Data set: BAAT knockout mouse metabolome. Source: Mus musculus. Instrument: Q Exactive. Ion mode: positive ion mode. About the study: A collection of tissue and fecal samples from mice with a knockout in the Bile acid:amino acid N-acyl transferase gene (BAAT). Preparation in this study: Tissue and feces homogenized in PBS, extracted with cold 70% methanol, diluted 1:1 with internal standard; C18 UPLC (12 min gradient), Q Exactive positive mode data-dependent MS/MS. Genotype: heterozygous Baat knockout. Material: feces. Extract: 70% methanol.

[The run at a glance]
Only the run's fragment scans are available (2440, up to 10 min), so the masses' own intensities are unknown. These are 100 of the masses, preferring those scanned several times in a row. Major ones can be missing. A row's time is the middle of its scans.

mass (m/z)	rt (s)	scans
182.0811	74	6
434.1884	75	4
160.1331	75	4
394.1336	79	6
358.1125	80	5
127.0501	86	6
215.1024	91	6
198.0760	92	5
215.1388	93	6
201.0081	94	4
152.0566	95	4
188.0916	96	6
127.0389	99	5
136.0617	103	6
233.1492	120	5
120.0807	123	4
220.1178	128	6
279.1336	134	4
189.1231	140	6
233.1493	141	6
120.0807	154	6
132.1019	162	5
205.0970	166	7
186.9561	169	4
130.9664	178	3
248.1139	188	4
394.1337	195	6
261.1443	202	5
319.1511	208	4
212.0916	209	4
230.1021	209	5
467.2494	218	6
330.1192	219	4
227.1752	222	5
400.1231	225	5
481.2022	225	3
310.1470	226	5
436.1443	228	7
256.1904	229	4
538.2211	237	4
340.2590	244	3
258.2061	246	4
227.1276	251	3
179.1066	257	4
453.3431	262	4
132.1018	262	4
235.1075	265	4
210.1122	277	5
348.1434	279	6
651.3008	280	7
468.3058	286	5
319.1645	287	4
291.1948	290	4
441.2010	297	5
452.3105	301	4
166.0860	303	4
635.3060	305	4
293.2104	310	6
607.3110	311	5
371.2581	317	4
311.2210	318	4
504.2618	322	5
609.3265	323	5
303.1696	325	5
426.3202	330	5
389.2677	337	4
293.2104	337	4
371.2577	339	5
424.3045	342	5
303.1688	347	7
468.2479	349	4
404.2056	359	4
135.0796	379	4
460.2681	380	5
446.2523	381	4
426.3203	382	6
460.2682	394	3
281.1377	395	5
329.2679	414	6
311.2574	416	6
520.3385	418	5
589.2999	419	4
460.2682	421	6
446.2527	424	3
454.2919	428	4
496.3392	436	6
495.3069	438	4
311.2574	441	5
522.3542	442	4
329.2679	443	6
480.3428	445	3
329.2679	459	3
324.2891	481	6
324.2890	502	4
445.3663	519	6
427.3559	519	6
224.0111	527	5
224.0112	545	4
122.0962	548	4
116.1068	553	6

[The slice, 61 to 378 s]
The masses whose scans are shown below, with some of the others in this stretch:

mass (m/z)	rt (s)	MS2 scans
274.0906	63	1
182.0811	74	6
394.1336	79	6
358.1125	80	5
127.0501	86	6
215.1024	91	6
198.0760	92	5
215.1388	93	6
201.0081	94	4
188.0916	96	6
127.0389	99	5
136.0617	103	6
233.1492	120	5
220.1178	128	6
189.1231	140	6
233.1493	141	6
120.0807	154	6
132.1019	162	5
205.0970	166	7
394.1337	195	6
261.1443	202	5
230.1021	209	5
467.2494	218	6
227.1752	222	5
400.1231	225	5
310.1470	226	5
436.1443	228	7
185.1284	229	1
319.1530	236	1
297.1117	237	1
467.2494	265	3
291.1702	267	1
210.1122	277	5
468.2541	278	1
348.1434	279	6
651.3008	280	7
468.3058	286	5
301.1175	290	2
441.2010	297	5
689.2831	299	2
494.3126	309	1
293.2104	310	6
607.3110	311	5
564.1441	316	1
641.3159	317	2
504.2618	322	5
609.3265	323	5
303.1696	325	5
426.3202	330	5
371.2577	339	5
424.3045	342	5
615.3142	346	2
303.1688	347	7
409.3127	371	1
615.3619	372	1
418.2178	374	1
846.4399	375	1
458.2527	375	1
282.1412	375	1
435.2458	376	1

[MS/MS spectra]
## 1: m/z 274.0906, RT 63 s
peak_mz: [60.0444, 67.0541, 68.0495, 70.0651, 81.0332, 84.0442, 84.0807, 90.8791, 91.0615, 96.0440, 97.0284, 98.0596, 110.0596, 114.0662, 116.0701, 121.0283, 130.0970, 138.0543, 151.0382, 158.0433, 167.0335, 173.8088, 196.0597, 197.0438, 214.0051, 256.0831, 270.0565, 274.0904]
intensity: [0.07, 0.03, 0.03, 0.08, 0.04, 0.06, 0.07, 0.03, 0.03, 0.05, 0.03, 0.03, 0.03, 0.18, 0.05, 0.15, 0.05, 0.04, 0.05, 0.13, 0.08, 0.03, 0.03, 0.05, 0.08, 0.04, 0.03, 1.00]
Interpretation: Likely formula C11H19NO9 ([M+H-2H2O]+, ion C11H16NO7+). This scan alone may not settle the call. Estimated probability 0.78.
Peaks:
- 60.0444: C2H6NO+
- 67.0541: C5H7+
- 68.0495: C4H6N+
- 70.0651: C4H8N+
- 81.0332: C5H5O+
- 84.0442: C4H6NO+
- 84.0807: C5H10N+
- 96.0440: C5H6NO+
- 97.0284: C5H5O2+
- 98.0596: C5H8NO+
- 110.0596: C6H8NO+
- 121.0283: C7H5O2+
- 138.0543: C7H8NO2+
- 151.0382: C8H7O3+
- 167.0335: C8H7O4+
- 196.0597: C9H10NO4+ (loss of C2H6O3)
- 197.0438: C9H9O5+ (loss of C2H7NO2)
- 274.0904: precursor

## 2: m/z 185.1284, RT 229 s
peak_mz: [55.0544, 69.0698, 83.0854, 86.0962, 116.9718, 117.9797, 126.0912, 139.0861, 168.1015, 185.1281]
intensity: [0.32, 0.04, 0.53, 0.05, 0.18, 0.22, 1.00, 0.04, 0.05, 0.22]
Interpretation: Likely formula C9H16N2O2 ([M+H]+, ion C9H17N2O2+). Estimated probability 0.73.
Peaks:
- 55.0544: C4H7+
- 69.0698: C5H9+
- 83.0854: C6H11+
- 86.0962: C5H12N+ (loss of C4H5NO2)
- 126.0912: C7H12NO+ (loss of C2H5NO)
- 139.0861: C7H11N2O+ (loss of C2H6O)
- 168.1015: C9H14NO2+ (loss of NH3)
- 185.1281: precursor

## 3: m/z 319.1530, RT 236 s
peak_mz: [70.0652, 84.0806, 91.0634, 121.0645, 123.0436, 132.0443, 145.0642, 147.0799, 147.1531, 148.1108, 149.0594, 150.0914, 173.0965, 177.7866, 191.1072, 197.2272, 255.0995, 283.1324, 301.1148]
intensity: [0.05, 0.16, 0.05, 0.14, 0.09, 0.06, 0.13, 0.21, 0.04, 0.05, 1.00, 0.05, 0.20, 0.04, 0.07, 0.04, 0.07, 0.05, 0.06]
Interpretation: Neutral losses: C6H10O4 to 173.0965. By mass alone: 150.0914 C9H12NO+, 121.0645 C8H9O+, 84.0806 C5H10N+. Often a marker: 84.0806 (lysine or pipecolate immonium); isomers are possible.

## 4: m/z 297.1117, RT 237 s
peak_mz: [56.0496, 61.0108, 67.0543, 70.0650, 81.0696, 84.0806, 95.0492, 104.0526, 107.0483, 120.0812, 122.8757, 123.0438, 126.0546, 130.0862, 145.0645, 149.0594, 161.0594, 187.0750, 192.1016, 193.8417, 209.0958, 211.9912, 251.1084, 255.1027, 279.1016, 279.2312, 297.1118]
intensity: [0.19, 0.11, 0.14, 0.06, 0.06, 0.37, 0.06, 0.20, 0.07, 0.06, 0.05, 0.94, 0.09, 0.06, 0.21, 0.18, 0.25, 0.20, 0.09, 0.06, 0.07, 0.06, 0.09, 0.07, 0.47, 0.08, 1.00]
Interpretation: Neutral losses: H2O to 279.1016. By mass alone: 130.0862 C6H12NO2+, 126.0546 C6H8NO2+, 123.0438 C7H7O2+, 120.0812 C8H10N+, 95.0492 C6H7O+, 84.0806 C5H10N+, 81.0696 C6H9+, 70.0650 C4H8N+, 67.0543 C5H7+, 56.0496 C3H6N+. Often a marker: 84.0806 (lysine or pipecolate immonium); isomers are possible.

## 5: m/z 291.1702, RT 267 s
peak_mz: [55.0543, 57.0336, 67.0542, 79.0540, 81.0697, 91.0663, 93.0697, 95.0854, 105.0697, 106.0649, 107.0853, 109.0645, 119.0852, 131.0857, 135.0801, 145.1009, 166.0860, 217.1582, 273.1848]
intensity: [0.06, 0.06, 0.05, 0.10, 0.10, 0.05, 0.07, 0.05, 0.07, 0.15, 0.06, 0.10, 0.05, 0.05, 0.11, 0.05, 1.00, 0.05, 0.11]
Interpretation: By mass alone: 135.0801 C9H11O+, 131.0857 C10H11+, 109.0645 C7H9O+, 107.0853 C8H11+, 106.0649 C7H8N+, 105.0697 C8H9+, 95.0854 C7H11+, 93.0697 C7H9+, 81.0697 C6H9+, 79.0540 C6H7+, 57.0336 C3H5O+, 55.0543 C4H7+. Candidate ion formulas, none certain: C16H23N2O3+, score 0.32.

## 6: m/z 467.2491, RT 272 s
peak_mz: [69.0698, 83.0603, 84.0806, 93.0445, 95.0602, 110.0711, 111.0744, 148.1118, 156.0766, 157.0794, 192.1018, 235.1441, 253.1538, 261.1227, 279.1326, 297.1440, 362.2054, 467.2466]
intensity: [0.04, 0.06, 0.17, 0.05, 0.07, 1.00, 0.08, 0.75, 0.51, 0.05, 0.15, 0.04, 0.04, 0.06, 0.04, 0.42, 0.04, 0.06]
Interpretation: Tentative composition C22H35N4O7+. This scan alone may not settle the call. Estimated probability 0.83.
Peaks:
- 69.0698: C5H9+
- 83.0603: C4H7N2+
- 84.0806: C5H10N+
- 93.0445: C5H5N2+
- 95.0602: C5H7N2+
- 110.0711: C5H8N3+
- 148.1118: C10H14N+
- 156.0766: C6H10N3O2+
- 192.1018: C11H14NO2+
- 235.1441: C13H19N2O2+
- 253.1538: C13H21N2O3+
- 261.1227: C14H17N2O3+
- 279.1326: C14H19N2O4+
- 297.1440: C14H21N2O5+
- 362.2054: C19H28N3O4+
- 467.2466: precursor

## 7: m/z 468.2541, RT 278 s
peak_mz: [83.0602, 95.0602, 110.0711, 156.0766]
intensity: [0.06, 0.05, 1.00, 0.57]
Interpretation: By mass alone: 156.0766 C6H10N3O2+, 110.0711 C5H8N3+, 83.0602 C4H7N2+. Often a marker: 110.0711 (histidine immonium); isomers are possible. Candidate ion formulas, none certain: C19H38N3O10+, score 0.24.

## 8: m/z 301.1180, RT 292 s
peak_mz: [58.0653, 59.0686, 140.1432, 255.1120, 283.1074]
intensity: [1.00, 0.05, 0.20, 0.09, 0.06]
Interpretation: Likely formula C16H16N2O4 ([M+H]+, ion C16H17N2O4+). This scan alone may not settle the call. Estimated probability 0.86.
Peaks:
- 58.0653: C3H8N+
- 255.1120: C15H15N2O2+ (loss of CH2O2)
- 283.1074: C16H15N2O3+ (loss of H2O)

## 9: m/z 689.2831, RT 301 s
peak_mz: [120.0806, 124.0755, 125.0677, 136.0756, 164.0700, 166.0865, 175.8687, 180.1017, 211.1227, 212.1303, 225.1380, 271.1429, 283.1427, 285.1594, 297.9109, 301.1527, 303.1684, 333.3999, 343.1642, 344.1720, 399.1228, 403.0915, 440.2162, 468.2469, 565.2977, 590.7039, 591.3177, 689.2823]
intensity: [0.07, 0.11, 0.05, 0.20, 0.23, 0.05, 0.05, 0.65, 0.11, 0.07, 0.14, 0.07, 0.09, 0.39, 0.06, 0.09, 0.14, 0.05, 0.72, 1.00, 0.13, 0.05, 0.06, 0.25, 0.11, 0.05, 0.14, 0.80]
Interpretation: By mass alone: 166.0865 C9H12NO2+, 136.0756 C8H10NO+, 124.0755 C7H10NO+, 120.0806 C8H10N+. Often a marker: 136.0756 (tyrosine immonium); isomers are possible.

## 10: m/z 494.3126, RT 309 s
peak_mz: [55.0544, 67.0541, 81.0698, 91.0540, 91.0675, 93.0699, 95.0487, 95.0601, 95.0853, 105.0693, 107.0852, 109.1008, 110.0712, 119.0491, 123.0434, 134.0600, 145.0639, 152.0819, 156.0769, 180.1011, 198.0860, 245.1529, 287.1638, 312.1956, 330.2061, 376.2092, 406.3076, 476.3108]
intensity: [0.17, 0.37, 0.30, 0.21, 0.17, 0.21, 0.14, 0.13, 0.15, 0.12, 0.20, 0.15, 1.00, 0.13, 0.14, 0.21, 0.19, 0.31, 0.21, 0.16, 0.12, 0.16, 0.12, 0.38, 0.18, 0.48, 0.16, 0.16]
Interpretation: By mass alone: 110.0712 C5H8N3+, 109.1008 C8H13+, 107.0852 C8H11+, 105.0693 C8H9+, 95.0853 C7H11+, 95.0601 C5H7N2+, 93.0699 C7H9+, 91.0540 C7H7+, 81.0698 C6H9+, 67.0541 C5H7+, 55.0544 C4H7+. Often a marker: 110.0712 (histidine immonium), 91.0540 (benzyl or tropylium); isomers are possible.

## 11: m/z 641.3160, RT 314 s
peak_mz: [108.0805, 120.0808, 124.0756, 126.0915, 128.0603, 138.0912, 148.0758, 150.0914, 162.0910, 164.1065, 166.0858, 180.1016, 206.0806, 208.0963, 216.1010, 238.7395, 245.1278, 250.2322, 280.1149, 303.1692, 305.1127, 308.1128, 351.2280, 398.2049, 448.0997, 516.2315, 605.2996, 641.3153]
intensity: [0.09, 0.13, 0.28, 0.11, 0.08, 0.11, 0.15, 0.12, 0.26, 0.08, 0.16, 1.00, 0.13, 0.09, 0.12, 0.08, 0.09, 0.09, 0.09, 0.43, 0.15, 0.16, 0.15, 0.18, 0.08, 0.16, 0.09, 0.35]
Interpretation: By mass alone: 150.0914 C9H12NO+, 138.0912 C8H12NO+, 126.0915 C7H12NO+, 124.0756 C7H10NO+, 120.0808 C8H10N+, 108.0805 C7H10N+.

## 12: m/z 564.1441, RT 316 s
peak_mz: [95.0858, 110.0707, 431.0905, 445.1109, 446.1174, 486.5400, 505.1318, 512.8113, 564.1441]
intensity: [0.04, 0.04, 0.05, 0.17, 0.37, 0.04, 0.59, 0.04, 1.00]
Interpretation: By mass alone: 110.0707 C5H8N3+, 95.0858 C7H11+.

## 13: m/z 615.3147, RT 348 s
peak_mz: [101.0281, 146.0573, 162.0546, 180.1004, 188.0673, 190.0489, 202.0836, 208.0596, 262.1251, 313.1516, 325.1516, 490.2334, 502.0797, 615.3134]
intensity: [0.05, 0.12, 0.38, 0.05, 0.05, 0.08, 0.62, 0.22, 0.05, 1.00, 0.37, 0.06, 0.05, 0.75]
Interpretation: Likely Urobilinogen, CCC1=C(C)C(Cc2[nH]c(Cc3[nH]c(CC4NC(=O)C(C)=C4CC)c(C)c3CCC(=O)O)c(CCC(=O)O)c2C)NC1=O (C33H44N4O6, [M+Na]+). Estimated probability 0.71. Likely class: Tetrapyrroles and derivatives.
Peaks:
- 146.0573: C7H9NNaO+
- 162.0546: C9H8NO2+
- 188.0673: C9H11NNaO2+
- 190.0489: C10H8NO3+
- 202.0836: C10H13NNaO2+
- 208.0596: C10H10NO4+
- 262.1251: C9H21NNaO6+
- 313.1516: C16H22N2NaO3+
- 325.1516: C17H22N2NaO3+
- 615.3134: precursor
Structure candidates for C33H44N4O6 [M+Na]+, most likely first:
- Urobilinogen, CCC1=C(C)C(Cc2[nH]c(Cc3[nH]c(CC4NC(=O)C(C)=C4CC)c(C)c3CCC(=O)O)c(CCC(=O)O)c2C)NC1=O, p=0.71
- CCC1=C(C)C(Cc2[nH]c(Cc3[nH]c(CC4NC(=O)C(CC)=C4C)c(C)c3CCC(=O)O)c(CCC(=O)O)c2C)NC1=O, p=0.08
- other, p=0.21

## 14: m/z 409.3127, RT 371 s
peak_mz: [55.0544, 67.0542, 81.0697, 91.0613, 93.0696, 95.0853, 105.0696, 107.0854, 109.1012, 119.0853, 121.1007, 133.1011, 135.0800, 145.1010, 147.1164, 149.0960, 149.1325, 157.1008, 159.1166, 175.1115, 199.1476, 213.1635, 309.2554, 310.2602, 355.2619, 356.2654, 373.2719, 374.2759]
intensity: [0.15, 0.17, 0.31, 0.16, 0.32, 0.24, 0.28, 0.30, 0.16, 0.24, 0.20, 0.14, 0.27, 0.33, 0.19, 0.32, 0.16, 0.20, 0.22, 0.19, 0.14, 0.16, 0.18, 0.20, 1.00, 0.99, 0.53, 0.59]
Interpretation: Tentatively 12-Ketolithocholic acid, CC(CCC(=O)O)C1CCC2C3CCC4CC(O)CCC4(C)C3CC(=O)C12C (C24H38O4, [M+NH4]+). What was isolated is the M+1 isotope of that ion. Estimated probability 0.61.

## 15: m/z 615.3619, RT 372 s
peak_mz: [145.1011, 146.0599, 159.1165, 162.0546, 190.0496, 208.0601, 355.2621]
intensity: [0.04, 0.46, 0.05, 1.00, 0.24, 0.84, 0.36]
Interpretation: Tentative composition C34H51N2O8+. Estimated probability 0.65.
Peaks:
- 145.1011: C11H13+
- 146.0599: C9H8NO+
- 159.1165: C12H15+
- 162.0546: C9H8NO2+
- 190.0496: C10H8NO3+
- 208.0601: C10H10NO4+
- 355.2621: C24H35O2+

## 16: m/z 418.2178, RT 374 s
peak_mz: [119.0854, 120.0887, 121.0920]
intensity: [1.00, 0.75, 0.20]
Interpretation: By mass alone: 119.0854 C9H11+. Candidate ion formulas, none certain: C18H32N3O8+, score 0.34.

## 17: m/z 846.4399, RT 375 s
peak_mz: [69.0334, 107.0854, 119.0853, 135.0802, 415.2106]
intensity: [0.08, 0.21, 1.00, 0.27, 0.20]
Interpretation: Tentative composition C48H64NO12+. Another ion of the same compound would help confirm this. Estimated probability 0.67.
Peaks:
- 69.0334: C4H5O+
- 107.0854: C8H11+
- 119.0853: C9H11+
- 135.0802: C9H11O+
- 415.2106: C24H31O6+

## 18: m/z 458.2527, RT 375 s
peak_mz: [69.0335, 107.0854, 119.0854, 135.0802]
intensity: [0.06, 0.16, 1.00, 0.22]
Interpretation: Candidate ion formulas, none certain: C26H36NO6+, score 0.89. If C26H36NO6+: fragments: 135.0802 C9H11O+, 119.0854 C9H11+, 107.0854 C8H11+, 69.0335 C4H5O+.

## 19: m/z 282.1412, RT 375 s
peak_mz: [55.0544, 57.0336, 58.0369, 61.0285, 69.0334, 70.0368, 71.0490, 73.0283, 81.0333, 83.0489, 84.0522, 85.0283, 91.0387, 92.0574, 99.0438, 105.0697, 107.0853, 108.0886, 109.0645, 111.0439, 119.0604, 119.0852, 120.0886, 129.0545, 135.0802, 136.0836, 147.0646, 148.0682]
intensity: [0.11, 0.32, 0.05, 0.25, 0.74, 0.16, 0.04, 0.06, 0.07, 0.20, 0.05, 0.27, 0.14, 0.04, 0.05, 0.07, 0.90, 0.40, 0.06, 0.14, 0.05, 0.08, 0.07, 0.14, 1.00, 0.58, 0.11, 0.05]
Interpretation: The ion is C15H21O5+. What was isolated is the M+1 isotope of that ion. Estimated probability 0.97.

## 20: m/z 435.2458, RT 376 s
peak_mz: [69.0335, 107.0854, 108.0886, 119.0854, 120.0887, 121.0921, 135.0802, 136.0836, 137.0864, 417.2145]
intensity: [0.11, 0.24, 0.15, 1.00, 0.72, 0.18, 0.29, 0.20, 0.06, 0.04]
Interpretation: By mass alone: 135.0802 C9H11O+, 119.0854 C9H11+, 107.0854 C8H11+, 69.0335 C4H5O+. Candidate ion formulas, none certain: C21H36N2NaO6+, score 0.13.

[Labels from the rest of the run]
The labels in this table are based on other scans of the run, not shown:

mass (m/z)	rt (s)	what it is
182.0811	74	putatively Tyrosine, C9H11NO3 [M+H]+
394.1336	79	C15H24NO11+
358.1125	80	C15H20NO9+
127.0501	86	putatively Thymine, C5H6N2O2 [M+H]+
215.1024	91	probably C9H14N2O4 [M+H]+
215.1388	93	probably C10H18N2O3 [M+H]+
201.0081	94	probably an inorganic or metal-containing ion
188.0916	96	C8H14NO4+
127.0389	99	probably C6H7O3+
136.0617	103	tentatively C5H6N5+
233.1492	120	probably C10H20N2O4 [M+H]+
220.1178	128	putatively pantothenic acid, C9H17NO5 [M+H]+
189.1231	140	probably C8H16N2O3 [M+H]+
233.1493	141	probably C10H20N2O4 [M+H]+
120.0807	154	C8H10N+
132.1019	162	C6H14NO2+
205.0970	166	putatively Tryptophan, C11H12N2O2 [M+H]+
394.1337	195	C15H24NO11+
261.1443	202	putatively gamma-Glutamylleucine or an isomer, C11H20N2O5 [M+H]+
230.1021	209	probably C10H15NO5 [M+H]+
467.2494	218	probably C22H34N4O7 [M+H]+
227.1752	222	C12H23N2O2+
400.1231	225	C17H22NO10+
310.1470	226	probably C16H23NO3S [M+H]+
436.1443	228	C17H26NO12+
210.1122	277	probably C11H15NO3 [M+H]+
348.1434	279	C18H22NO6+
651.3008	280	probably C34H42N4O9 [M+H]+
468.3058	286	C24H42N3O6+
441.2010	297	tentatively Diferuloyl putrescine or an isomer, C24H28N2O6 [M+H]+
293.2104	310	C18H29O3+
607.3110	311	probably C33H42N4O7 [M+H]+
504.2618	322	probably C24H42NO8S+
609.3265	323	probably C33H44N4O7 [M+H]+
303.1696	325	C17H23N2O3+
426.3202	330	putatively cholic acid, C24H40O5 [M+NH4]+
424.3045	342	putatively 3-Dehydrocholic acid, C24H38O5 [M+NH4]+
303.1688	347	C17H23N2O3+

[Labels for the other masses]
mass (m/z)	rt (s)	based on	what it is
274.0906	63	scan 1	probably C11H19NO9 [M+H-2H2O]+
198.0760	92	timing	probably [M+H-NH3]+ of the molecule that gives 215.1024 (C9H14N2O4)
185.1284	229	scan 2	probably C9H16N2O2 [M+H]+
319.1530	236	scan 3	unassigned
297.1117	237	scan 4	unassigned
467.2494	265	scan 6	tentatively C22H35N4O7+
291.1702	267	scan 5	unassigned
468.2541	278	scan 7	unassigned
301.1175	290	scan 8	probably C16H16N2O4 [M+H]+
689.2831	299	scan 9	unassigned
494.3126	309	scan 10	unassigned
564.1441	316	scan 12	unassigned
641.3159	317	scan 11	unassigned
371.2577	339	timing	probably [M+H-2H2O]+ of the molecule that gives 424.3045 (putatively 3-Dehydrocholic acid)
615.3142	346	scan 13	likely Urobilinogen, C33H44N4O6 [M+Na]+
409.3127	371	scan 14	perhaps an isotope peak of C24H42NO4+
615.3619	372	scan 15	tentatively C34H51N2O8+
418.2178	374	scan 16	unassigned
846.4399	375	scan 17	tentatively C48H64NO12+
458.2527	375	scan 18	unassigned
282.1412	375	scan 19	perhaps an isotope peak of C15H21O5+
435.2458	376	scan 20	unassigned

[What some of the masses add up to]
- At 91 s, 2 masses probably come from one molecule, C9H14N2O4: 215.1024 [M+H]+ and 198.0760 [M+H-NH3]+.
- At 342 s, 2 masses probably come from one molecule, putatively 3-Dehydrocholic acid (C24H38O5): 424.3045 [M+NH4]+ and 371.2577 [M+H-2H2O]+.